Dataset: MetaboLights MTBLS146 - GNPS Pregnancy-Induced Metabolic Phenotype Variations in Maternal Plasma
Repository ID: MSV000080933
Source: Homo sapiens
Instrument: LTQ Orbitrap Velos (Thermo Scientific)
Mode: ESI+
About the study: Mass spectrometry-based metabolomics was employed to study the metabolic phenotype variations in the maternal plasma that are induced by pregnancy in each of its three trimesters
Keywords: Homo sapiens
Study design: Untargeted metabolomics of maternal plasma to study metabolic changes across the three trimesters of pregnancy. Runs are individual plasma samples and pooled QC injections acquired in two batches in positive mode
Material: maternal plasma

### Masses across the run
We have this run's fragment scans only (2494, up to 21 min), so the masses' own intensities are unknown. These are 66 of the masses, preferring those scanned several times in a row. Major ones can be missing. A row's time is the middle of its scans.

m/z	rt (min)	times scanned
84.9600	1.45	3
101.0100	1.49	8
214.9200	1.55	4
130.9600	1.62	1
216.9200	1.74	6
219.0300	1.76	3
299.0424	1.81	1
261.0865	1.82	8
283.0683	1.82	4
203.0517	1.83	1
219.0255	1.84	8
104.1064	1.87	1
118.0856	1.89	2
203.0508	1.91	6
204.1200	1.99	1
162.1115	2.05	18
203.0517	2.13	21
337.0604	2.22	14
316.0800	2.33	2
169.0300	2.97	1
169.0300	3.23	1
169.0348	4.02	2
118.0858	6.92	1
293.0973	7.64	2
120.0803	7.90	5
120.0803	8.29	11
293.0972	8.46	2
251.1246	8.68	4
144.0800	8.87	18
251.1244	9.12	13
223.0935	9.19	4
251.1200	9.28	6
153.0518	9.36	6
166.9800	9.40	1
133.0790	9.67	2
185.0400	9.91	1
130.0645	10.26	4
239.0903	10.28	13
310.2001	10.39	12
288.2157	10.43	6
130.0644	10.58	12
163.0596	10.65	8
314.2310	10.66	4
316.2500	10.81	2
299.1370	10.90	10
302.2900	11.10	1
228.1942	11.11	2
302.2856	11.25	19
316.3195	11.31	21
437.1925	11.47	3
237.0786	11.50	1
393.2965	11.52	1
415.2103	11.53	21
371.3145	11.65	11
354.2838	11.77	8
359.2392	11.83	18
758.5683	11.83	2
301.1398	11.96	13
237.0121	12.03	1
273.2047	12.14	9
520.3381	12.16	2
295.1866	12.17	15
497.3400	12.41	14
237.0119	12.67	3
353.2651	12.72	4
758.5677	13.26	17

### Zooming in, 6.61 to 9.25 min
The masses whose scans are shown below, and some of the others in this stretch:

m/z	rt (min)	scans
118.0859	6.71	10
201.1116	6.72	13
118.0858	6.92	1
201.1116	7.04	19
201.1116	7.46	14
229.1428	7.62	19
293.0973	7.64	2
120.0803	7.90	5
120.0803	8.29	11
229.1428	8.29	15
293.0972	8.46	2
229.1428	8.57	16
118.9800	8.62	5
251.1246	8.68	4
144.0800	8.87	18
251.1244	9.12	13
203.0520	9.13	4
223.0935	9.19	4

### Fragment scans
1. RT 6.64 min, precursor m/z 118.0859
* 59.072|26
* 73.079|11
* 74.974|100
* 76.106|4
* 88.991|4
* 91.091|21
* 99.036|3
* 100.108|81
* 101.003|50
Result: Ion formula probably C5H12NO2+. Some main peaks are unassigned, so the spectrum may be mixed.

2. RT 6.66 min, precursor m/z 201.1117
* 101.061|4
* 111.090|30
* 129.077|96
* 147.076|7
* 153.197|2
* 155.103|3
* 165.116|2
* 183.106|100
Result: Ion formula probably C10H17O4+. A better scan would help confirm this. Some main peaks are unassigned, so the spectrum may be mixed.

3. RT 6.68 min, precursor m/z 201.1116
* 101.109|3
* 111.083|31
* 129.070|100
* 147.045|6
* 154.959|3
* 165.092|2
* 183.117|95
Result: Ion formula probably C10H17O4+. A better scan would help confirm this. Some main peaks are unassigned, so the spectrum may be mixed.

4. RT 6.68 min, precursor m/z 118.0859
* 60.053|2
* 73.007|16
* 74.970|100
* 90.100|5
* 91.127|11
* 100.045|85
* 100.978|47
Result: Ion formula probably C5H12NO2+. A better scan would help confirm this. Some main peaks are unassigned, so the spectrum may be mixed.

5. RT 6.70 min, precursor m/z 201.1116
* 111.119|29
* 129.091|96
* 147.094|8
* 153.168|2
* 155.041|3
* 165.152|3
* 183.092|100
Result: Ion formula probably C10H17O4+. A better scan would help confirm this. Some main peaks are unassigned, so the spectrum may be mixed.

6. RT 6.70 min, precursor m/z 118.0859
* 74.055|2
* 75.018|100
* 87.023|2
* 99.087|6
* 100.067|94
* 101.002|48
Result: Ion formula probably C5H12NO2+. Some main peaks are unassigned, so the spectrum may be mixed.

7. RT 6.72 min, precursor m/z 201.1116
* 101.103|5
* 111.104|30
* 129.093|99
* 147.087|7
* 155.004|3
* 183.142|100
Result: Ion formula probably C10H17O4+. A better scan would help confirm this. Some main peaks are unassigned, so the spectrum may be mixed.

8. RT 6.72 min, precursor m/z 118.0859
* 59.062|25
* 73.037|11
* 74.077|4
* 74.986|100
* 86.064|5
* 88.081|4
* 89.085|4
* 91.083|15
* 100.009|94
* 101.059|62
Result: Ion formula probably C5H12NO2+. Some main peaks are unassigned, so the spectrum may be mixed.

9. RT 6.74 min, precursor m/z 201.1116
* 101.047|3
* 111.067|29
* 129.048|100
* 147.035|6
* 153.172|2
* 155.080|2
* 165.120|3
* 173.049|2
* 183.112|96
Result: Ion formula probably C10H17O4+. A better scan would help confirm this. Some main peaks are unassigned, so the spectrum may be mixed.

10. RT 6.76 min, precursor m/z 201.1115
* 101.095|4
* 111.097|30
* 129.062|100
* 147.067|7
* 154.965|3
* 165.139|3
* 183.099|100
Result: Ion formula probably C10H17O4+. A better scan would help confirm this. Some main peaks are unassigned, so the spectrum may be mixed.

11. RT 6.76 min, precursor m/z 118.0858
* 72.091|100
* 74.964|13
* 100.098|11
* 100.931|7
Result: The ion is C5H12NO2+. Some main peaks are unassigned, so the spectrum may be mixed.

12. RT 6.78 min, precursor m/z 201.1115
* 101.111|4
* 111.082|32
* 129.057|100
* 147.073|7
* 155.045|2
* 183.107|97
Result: Ion formula probably C10H17O4+. A better scan would help confirm this. Some main peaks are unassigned, so the spectrum may be mixed.

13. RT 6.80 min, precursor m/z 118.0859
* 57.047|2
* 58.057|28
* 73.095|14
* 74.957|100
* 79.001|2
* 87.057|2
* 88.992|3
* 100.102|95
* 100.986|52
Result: Ion formula probably C5H12NO2+. Some main peaks are unassigned, so the spectrum may be mixed.

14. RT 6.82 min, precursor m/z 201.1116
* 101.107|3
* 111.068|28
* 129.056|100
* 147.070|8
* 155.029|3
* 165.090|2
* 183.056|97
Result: Ion formula probably C10H17O4+. A better scan would help confirm this. Some main peaks are unassigned, so the spectrum may be mixed.

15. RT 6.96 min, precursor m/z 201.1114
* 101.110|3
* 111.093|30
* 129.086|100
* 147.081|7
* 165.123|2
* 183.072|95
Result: Ion formula probably C10H17O4+. A better scan would help confirm this. Some main peaks are unassigned, so the spectrum may be mixed.

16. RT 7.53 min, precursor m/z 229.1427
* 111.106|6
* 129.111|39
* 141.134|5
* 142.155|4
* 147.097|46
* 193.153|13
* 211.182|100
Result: The ion is C12H21O4+. A better scan would help confirm this. Some main peaks are unassigned, so the spectrum may be mixed.

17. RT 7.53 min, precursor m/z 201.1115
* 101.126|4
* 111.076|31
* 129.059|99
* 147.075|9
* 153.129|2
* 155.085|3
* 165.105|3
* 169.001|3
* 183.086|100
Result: Ion formula probably C10H17O4+. A better scan would help confirm this. Some main peaks are unassigned, so the spectrum may be mixed.

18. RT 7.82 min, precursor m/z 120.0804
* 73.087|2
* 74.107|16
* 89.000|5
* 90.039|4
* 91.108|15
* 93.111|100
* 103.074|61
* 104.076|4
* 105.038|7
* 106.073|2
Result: The ion is C8H10N+. A better scan would help confirm this. Some main peaks are unassigned, so the spectrum may be mixed.

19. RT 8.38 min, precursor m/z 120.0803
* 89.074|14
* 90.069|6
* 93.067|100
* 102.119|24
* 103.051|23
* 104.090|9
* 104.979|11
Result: Ion formula probably C8H10N+. A better scan would help confirm this. Some main peaks are unassigned, so the spectrum may be mixed.

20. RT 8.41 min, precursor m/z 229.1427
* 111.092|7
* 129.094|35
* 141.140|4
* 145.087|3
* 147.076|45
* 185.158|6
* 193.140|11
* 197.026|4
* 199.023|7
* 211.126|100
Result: Ion formula probably C12H21O4+. A better scan would help confirm this. Some main peaks are unassigned, so the spectrum may be mixed.

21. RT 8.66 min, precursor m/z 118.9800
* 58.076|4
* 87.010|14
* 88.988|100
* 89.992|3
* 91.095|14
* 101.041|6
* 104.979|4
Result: Reads as inorganic or metal-containing ion. A better scan would help confirm this.

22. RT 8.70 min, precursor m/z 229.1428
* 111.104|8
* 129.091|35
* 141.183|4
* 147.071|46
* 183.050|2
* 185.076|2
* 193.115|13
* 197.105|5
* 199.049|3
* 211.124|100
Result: Ion formula probably C12H21O4+. A better scan would help confirm this. Some main peaks are unassigned, so the spectrum may be mixed.

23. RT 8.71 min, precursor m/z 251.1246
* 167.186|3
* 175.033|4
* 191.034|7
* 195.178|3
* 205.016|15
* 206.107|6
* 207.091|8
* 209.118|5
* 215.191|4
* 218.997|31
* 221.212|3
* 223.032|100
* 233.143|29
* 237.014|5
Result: The ion is C12H20NaO4+. This ion alone may not settle the call. Some main peaks are unassigned, so the spectrum may be mixed.

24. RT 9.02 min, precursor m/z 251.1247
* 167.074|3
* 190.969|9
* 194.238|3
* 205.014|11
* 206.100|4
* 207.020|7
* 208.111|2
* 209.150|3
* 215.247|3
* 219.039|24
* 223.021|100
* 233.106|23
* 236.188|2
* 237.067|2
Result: Ion formula probably C12H20NaO4+. This ion alone may not settle the call. Some main peaks are unassigned, so the spectrum may be mixed.

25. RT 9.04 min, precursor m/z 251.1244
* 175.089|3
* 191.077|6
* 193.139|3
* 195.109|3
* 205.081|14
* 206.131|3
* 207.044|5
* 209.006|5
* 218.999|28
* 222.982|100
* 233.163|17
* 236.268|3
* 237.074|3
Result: The ion is C12H20NaO4+. This ion alone may not settle the call. Some main peaks are unassigned, so the spectrum may be mixed.

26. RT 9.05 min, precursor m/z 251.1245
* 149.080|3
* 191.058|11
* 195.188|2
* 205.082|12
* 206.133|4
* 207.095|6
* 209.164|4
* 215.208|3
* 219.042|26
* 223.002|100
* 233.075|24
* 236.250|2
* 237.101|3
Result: Ion formula probably C12H20NaO4+. This ion alone may not settle the call. Some main peaks are unassigned, so the spectrum may be mixed.

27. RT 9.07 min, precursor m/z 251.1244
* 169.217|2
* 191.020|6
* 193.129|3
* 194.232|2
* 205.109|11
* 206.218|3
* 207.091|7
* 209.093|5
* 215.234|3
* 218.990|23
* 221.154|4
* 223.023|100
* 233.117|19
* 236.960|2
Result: The ion is C12H20NaO4+. This ion alone may not settle the call. Some main peaks are unassigned, so the spectrum may be mixed.

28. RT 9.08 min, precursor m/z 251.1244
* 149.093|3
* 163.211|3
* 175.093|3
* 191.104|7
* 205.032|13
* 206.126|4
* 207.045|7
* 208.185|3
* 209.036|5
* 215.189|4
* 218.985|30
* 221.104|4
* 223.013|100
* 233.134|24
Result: Ion formula probably C12H20NaO4+. This ion alone may not settle the call. Some main peaks are unassigned, so the spectrum may be mixed.

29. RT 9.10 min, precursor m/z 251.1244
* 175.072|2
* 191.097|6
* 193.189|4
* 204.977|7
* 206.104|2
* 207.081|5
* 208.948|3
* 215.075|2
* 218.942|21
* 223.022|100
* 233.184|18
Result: Ion formula probably C12H20NaO4+. This ion alone may not settle the call. Some main peaks are unassigned, so the spectrum may be mixed.

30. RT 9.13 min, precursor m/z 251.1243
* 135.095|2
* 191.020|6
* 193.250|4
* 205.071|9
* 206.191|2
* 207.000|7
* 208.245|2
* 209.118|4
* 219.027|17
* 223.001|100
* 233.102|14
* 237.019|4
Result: The ion is C12H20NaO4+. This ion alone may not settle the call. Some main peaks are unassigned, so the spectrum may be mixed.

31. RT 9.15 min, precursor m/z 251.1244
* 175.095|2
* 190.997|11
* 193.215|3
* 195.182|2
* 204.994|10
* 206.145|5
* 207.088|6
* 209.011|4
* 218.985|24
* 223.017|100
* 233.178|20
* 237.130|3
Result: The ion is C12H20NaO4+. This ion alone may not settle the call. Some main peaks are unassigned, so the spectrum may be mixed.

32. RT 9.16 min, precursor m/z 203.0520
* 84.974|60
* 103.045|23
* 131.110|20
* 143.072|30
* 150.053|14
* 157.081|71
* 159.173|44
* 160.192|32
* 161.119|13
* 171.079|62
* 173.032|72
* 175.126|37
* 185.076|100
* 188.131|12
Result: Ion formula probably C7H8N4NaO2+. This ion alone may not settle the call. Some main peaks are unassigned, so the spectrum may be mixed.

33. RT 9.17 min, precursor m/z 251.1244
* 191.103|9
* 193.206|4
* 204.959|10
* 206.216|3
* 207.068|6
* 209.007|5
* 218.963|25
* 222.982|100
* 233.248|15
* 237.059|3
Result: Ion formula probably C12H20NaO4+. This ion alone may not settle the call. Some main peaks are unassigned, so the spectrum may be mixed.

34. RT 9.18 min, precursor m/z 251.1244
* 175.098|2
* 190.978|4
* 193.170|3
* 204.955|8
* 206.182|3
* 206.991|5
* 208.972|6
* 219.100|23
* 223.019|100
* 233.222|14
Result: Ion formula probably C12H20NaO4+. This ion alone may not settle the call. Some main peaks are unassigned, so the spectrum may be mixed.

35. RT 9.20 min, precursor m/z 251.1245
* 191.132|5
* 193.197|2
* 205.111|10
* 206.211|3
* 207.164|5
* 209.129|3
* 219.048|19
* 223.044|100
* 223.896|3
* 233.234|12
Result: Ion formula probably C12H20NaO4+. This ion alone may not settle the call. Some main peaks are unassigned, so the spectrum may be mixed.

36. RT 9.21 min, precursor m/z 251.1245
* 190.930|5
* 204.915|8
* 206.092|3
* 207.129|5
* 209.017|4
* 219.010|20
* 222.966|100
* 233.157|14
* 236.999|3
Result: Ion formula probably C12H20NaO4+. This ion alone may not settle the call. Some main peaks are unassigned, so the spectrum may be mixed.

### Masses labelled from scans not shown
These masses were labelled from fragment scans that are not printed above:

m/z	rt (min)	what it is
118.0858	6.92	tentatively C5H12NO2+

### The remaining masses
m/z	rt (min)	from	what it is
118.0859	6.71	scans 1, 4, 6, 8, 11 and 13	tentatively C5H12NO2+ (the spectrum may be mixed)
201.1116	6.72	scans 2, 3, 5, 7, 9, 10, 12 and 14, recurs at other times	tentatively C10H17O4+ (the spectrum may be mixed) (perhaps background, or a peak's tail)
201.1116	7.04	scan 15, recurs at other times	tentatively C10H17O4+ (the spectrum may be mixed) (perhaps background, or a peak's tail)
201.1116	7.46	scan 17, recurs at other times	tentatively C10H17O4+ (the spectrum may be mixed) (perhaps background, or a peak's tail)
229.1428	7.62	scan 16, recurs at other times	probably C12H21O4+ (the spectrum may be mixed) (perhaps background, or a peak's tail)
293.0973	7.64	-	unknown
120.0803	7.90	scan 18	probably C8H10N+ (the spectrum may be mixed)
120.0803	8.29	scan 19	tentatively C8H10N+ (the spectrum may be mixed)
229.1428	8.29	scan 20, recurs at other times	tentatively C12H21O4+ (the spectrum may be mixed) (perhaps background, or a peak's tail)
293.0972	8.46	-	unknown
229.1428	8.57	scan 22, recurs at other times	tentatively C12H21O4+ (the spectrum may be mixed) (perhaps background, or a peak's tail)
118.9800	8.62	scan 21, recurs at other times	probably an inorganic or metal-containing ion (perhaps background, or a peak's tail)
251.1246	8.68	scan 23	probably C12H20NaO4+ (the spectrum may be mixed)
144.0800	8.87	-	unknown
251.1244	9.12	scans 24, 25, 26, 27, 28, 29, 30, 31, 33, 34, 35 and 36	tentatively C12H20NaO4+ (the spectrum may be mixed)
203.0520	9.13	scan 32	tentatively C7H8N4NaO2+ (the spectrum may be mixed)
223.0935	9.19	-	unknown